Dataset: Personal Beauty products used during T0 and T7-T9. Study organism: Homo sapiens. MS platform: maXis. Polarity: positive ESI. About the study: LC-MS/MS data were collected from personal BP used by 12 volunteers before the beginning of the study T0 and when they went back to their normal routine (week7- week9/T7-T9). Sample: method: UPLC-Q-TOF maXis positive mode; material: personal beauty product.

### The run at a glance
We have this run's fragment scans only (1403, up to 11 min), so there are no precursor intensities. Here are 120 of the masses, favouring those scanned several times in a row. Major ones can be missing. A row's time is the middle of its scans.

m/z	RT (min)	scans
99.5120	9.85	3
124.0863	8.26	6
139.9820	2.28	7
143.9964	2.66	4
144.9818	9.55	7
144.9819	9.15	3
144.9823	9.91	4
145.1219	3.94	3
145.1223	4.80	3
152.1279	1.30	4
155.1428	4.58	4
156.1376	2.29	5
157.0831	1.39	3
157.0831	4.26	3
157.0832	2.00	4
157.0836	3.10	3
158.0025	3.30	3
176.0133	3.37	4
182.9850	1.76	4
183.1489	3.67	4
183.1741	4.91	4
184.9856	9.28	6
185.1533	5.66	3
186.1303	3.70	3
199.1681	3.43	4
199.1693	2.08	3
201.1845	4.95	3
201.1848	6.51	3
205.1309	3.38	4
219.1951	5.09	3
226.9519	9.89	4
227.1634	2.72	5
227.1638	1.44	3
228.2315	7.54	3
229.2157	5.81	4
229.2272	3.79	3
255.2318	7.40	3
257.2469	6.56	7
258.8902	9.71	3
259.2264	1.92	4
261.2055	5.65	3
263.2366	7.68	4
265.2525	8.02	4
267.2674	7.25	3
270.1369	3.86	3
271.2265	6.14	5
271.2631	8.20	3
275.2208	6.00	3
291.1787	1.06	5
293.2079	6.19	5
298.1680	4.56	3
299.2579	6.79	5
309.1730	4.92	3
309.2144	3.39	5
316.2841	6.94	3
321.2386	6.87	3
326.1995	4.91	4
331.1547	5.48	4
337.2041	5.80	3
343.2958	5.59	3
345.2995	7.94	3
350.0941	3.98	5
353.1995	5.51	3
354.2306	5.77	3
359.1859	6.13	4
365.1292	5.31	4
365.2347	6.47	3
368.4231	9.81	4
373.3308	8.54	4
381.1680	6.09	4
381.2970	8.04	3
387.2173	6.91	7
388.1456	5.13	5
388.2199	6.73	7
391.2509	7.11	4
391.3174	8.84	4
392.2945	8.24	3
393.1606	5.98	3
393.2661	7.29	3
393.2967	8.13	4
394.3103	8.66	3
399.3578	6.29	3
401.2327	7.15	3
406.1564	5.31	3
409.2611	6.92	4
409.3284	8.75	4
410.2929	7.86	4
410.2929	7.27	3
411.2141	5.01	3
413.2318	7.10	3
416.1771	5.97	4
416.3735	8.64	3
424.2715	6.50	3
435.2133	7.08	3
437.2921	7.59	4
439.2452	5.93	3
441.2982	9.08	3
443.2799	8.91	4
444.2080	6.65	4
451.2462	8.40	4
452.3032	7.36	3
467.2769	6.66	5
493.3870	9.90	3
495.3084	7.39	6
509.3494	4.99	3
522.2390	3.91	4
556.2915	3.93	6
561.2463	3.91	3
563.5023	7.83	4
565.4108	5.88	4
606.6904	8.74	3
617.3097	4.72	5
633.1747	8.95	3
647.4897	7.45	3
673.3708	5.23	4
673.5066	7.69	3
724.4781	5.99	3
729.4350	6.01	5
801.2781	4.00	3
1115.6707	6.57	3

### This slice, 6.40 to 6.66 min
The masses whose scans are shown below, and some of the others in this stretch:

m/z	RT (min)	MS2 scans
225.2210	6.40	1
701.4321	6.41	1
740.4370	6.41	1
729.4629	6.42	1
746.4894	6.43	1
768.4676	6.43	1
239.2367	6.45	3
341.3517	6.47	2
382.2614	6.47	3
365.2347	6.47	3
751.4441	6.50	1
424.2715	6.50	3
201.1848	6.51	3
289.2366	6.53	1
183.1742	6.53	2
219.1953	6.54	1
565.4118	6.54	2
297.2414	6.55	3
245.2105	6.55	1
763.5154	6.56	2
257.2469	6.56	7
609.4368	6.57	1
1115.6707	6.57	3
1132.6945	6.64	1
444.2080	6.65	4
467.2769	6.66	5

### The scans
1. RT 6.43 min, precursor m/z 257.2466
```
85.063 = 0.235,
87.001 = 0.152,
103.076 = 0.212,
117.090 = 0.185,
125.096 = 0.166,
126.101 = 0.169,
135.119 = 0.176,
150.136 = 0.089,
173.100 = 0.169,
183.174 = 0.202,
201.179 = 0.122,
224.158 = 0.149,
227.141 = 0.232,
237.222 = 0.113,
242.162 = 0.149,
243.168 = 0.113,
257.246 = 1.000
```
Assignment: Best ion formula, uncertain: C16H33O2+. This scan alone may not settle the call.

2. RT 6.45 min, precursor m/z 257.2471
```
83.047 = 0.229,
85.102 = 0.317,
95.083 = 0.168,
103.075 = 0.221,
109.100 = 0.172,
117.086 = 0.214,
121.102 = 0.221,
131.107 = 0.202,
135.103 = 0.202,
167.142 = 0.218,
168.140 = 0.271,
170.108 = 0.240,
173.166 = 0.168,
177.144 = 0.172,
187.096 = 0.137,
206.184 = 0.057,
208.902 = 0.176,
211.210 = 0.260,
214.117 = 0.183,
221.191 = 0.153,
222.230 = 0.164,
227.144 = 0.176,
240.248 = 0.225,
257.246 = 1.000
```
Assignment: Likely formula C16H32O2 ([M+H]+, ion C16H33O2+). Much of the strong signal is not assigned to this ion.

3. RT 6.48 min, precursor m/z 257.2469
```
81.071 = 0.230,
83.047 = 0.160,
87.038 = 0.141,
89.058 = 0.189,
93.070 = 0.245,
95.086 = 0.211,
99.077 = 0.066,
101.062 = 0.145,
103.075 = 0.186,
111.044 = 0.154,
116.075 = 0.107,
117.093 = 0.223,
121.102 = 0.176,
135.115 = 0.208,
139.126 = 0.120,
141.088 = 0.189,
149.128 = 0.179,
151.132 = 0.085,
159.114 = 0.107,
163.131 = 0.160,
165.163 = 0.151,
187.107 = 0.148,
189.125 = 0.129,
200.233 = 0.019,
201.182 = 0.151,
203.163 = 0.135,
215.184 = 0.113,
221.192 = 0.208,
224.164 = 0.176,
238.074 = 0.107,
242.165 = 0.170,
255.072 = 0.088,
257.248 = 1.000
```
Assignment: Best ion formula, uncertain: C16H33O2+. Much of the strong signal is not assigned to this ion.

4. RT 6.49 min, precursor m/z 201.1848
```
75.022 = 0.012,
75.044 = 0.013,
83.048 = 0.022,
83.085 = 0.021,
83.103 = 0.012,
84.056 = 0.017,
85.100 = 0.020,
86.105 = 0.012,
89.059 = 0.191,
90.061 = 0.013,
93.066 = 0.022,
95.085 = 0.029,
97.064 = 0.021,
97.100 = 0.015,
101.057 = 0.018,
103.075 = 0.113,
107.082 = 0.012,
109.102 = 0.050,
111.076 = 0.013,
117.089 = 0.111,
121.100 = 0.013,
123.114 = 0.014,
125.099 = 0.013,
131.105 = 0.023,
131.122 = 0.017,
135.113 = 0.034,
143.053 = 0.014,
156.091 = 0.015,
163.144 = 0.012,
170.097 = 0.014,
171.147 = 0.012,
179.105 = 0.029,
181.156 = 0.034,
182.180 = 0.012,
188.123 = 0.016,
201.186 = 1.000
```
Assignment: Composition C12H25O2+; not identified further. Estimated probability 0.99.
Annotated peaks:
m/z 201.186 precursor
m/z 131.105 C7H15O2+ (C5H10 lost)
m/z 121.100 C9H13+
m/z 117.089 C6H13O2+ (C6H12 lost)
m/z 109.102 C8H13+
m/z 103.075 C5H11O2+ (C7H14 lost)
m/z 97.100 C7H13+
m/z 97.064 C6H9O+
m/z 95.085 C7H11+
m/z 85.100 C6H13+
m/z 83.085 C6H11+
m/z 83.048 C5H7O+
m/z 75.044 C3H7O2+

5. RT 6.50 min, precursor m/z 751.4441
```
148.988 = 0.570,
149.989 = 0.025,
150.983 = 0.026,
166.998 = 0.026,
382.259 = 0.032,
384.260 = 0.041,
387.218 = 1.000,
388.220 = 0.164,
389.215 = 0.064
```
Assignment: Best ion formula, uncertain: C42H64NaO10+. Estimated probability 0.62.
Annotated peaks:
m/z 387.218 C23H31O5+

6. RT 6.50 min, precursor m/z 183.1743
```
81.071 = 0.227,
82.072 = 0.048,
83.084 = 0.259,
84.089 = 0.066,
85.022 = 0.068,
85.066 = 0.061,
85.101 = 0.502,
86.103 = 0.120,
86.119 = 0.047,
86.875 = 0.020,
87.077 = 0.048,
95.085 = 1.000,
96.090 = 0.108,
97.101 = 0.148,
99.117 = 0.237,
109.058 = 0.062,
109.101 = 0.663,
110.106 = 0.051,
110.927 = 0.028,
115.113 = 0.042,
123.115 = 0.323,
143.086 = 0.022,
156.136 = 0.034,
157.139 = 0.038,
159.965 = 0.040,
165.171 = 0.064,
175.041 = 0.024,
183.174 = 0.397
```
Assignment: Composition C12H23O+; not identified further. Estimated probability 1.00.
Annotated peaks:
m/z 183.174 precursor
m/z 109.101 C8H13+ (C4H10O lost)
m/z 99.117 C7H15+ (C5H8O lost)
m/z 97.101 C7H13+ (C5H10O lost)
m/z 95.085 C7H11+ (C5H12O lost)
m/z 85.101 C6H13+ (C6H10O lost)
m/z 85.066 C5H9O+ (C7H14 lost)
m/z 81.071 C6H9+

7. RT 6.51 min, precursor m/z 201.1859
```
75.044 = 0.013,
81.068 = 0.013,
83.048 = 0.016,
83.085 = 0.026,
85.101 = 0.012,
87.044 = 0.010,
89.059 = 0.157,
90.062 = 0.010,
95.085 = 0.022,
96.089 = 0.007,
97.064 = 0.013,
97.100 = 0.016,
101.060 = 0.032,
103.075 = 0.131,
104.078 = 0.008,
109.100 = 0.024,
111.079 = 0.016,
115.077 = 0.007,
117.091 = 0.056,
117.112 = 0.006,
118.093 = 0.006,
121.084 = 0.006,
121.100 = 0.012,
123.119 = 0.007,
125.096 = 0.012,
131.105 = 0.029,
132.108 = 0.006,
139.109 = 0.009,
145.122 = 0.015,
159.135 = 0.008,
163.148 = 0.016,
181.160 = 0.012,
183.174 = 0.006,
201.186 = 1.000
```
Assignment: Likely formula C12H24O2 ([M+H]+, ion C12H25O2+). Estimated probability 0.98. Likely class: Fatty Acyls.
Annotated peaks:
m/z 201.186 precursor
m/z 145.122 C8H17O2+ (C4H8 lost)
m/z 121.100 C9H13+
m/z 117.091 C6H13O2+ (C6H12 lost)
m/z 109.100 C8H13+
m/z 103.075 C5H11O2+ (C7H14 lost)
m/z 101.060 C5H9O2+
m/z 97.100 C7H13+
m/z 97.064 C6H9O+
m/z 95.085 C7H11+
m/z 87.044 C4H7O2+
m/z 85.101 C6H13+
m/z 83.085 C6H11+
m/z 83.048 C5H7O+
m/z 81.068 C6H9+
m/z 75.044 C3H7O2+

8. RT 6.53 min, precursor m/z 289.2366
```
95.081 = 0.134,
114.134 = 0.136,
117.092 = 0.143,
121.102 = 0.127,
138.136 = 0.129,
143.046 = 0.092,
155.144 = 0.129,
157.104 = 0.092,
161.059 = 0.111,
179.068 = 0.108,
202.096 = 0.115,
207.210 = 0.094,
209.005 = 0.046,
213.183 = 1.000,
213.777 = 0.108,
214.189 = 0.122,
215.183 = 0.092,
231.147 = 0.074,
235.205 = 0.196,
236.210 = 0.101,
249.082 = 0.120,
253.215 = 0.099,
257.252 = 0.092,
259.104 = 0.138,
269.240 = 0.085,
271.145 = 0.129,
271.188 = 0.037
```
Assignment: Best ion formula, uncertain: C16H33O4+.

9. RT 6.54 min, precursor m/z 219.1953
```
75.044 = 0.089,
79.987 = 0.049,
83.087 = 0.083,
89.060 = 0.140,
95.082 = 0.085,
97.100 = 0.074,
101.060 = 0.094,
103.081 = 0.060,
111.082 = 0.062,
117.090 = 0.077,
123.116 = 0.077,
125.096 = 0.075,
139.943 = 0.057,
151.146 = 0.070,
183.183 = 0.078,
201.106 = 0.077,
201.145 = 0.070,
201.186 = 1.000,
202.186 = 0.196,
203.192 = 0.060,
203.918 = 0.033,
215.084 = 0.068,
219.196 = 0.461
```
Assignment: Best ion formula, uncertain: C12H27O3+. This scan alone may not settle the call. Estimated probability 0.85.
Possible structures for C12H26O3 [M+H]+ (probability):
8,8-Dimethoxy-2,6-dimethyl-2-octanol, COC(CC(C)CCCC(C)(C)O)OC, p=0.15
something else, p=0.85
Annotated peaks:
m/z 219.196 precursor
m/z 201.186 C12H25O2+ (H2O lost)
m/z 123.116 C9H15+
m/z 117.090 C6H13O2+
m/z 111.082 C7H11O+
m/z 101.060 C5H9O2+
m/z 97.100 C7H13+
m/z 83.087 C6H11+
m/z 75.044 C3H7O2+

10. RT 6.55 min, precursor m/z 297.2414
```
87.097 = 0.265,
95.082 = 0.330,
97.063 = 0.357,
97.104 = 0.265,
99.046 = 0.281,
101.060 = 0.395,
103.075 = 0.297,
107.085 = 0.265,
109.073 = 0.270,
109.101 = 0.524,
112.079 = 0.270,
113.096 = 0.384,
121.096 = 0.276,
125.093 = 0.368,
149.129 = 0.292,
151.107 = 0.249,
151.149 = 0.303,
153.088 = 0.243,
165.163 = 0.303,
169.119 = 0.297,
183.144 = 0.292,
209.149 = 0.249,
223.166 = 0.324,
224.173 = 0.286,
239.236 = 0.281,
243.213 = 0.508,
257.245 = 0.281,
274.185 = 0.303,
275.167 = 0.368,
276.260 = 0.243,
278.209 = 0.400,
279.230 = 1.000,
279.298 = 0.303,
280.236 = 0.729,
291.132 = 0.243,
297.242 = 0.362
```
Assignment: Best ion formula, uncertain: C18H33O3+. Much of the strong signal is not assigned to this ion.

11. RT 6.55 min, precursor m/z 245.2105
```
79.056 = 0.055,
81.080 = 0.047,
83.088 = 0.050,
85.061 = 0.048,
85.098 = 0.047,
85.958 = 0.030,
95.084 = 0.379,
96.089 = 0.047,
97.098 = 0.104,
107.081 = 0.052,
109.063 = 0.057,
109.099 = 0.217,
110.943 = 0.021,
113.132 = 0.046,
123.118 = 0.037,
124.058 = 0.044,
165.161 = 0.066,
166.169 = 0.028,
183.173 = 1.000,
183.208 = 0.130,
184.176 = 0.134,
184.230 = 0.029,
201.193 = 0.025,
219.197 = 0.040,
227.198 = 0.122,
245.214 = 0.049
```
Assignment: Likely formula C14H28O3 ([M+H]+, ion C14H29O3+). Estimated probability 0.82.
Annotated peaks:
m/z 183.173 C12H23O+ (C2H6O2 lost)
m/z 113.132 C8H17+
m/z 95.084 C7H11+

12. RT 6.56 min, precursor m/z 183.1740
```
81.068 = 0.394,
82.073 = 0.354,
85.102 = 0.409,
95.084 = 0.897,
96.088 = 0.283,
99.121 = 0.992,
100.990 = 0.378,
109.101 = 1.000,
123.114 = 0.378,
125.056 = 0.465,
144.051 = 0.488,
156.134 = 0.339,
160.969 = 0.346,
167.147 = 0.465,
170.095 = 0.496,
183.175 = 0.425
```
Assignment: Likely formula C12H22O ([M+H]+, ion C12H23O+). Much of the strong signal is not assigned to this ion.

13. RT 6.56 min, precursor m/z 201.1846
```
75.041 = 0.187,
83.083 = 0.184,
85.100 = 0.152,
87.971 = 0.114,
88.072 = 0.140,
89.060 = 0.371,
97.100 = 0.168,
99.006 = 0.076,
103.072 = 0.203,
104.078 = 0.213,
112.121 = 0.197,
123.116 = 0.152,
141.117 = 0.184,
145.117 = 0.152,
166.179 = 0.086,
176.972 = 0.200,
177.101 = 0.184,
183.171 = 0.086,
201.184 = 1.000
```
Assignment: Composition C12H25O2+; not identified further. Much of the strong signal is not assigned to this ion.

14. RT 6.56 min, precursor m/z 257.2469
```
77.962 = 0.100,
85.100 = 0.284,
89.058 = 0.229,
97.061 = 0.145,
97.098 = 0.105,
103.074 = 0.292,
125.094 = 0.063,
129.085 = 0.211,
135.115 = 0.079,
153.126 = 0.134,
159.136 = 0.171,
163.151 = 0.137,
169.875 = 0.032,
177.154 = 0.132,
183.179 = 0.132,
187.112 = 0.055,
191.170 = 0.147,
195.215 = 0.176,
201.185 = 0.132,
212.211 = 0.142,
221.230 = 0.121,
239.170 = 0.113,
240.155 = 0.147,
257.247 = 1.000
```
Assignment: Likely formula C16H32O2 ([M+H]+, ion C16H33O2+). Much of the strong signal is not assigned to this ion.

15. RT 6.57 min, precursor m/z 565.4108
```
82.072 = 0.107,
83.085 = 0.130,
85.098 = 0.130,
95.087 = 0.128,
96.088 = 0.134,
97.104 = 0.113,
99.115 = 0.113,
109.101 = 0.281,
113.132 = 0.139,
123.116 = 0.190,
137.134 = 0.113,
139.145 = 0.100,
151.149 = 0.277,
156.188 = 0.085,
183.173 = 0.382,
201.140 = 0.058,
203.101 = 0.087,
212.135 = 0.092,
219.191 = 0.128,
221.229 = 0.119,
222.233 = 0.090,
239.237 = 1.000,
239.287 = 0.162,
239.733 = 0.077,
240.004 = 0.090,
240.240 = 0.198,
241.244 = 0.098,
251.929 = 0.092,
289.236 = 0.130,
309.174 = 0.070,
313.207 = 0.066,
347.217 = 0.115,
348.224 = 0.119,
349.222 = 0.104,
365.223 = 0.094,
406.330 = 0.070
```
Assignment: Best ion formula, uncertain: C33H57O7+. Estimated probability 0.54.
Annotated peaks:
m/z 349.222 C17H33O7+
m/z 289.236 C16H33O4+
m/z 239.237 C16H31O+
m/z 183.173 C12H23O+
m/z 151.149 C11H19+
m/z 123.116 C9H15+
m/z 113.132 C8H17+
m/z 109.101 C8H13+
m/z 83.085 C6H11+

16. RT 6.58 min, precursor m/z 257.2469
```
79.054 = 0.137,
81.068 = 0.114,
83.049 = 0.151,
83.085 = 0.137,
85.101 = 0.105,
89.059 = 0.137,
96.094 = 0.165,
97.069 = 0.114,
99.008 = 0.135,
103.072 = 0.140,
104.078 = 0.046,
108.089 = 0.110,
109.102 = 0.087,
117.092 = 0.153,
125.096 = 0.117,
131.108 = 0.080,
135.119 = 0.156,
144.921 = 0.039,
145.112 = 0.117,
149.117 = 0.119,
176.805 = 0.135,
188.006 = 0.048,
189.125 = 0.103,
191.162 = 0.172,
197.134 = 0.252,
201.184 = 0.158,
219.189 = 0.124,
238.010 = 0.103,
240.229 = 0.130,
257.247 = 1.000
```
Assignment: Likely formula C16H32O2 ([M+H]+, ion C16H33O2+).

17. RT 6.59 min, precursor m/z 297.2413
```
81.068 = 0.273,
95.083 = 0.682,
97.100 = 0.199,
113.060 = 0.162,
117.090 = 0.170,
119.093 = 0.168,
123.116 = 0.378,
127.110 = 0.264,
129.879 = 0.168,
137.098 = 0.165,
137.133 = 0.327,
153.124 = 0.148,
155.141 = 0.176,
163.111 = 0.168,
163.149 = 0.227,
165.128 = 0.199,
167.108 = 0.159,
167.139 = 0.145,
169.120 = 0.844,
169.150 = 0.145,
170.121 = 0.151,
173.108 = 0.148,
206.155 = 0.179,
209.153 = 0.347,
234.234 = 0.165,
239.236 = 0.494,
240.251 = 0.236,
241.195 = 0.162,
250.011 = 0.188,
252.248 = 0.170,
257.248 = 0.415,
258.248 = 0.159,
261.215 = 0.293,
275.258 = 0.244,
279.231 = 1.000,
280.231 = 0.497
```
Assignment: Best ion formula, uncertain: C18H33O3+. Much of the strong signal is not assigned to this ion.

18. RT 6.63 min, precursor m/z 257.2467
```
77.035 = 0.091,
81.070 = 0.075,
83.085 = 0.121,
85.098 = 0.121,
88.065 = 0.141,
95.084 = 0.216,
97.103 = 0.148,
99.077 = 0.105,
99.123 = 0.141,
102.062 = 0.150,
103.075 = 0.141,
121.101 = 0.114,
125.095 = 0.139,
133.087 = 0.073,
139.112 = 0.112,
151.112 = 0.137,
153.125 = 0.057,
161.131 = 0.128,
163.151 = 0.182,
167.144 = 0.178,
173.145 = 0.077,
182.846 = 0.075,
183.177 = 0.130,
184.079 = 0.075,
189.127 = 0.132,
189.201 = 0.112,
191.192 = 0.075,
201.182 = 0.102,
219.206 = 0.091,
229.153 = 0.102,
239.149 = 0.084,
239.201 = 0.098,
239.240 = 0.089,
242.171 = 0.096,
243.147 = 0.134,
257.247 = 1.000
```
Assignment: Best ion formula, uncertain: C16H33O2+.

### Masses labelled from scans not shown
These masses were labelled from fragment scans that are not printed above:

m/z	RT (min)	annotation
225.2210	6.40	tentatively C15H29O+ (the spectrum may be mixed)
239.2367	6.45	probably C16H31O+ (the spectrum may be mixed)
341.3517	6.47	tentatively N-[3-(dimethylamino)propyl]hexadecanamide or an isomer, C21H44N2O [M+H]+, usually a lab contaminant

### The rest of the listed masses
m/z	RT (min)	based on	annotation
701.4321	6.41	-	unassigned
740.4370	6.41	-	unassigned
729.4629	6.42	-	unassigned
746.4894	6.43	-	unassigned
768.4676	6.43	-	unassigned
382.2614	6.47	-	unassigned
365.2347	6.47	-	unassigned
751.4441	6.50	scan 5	tentatively C42H64NaO10+
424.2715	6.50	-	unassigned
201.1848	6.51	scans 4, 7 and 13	probably C12H24O2 [M+H]+
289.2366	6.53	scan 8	tentatively C16H33O4+
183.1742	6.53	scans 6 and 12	probably C12H22O [M+H]+ (the spectrum may be mixed)
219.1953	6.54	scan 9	tentatively C12H27O3+
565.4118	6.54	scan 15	tentatively C33H57O7+
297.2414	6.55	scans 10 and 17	tentatively C18H33O3+ (the spectrum may be mixed)
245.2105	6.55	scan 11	probably C14H28O3 [M+H]+
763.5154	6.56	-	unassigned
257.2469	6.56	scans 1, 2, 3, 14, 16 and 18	probably C16H32O2 [M+H]+ (the spectrum may be mixed)
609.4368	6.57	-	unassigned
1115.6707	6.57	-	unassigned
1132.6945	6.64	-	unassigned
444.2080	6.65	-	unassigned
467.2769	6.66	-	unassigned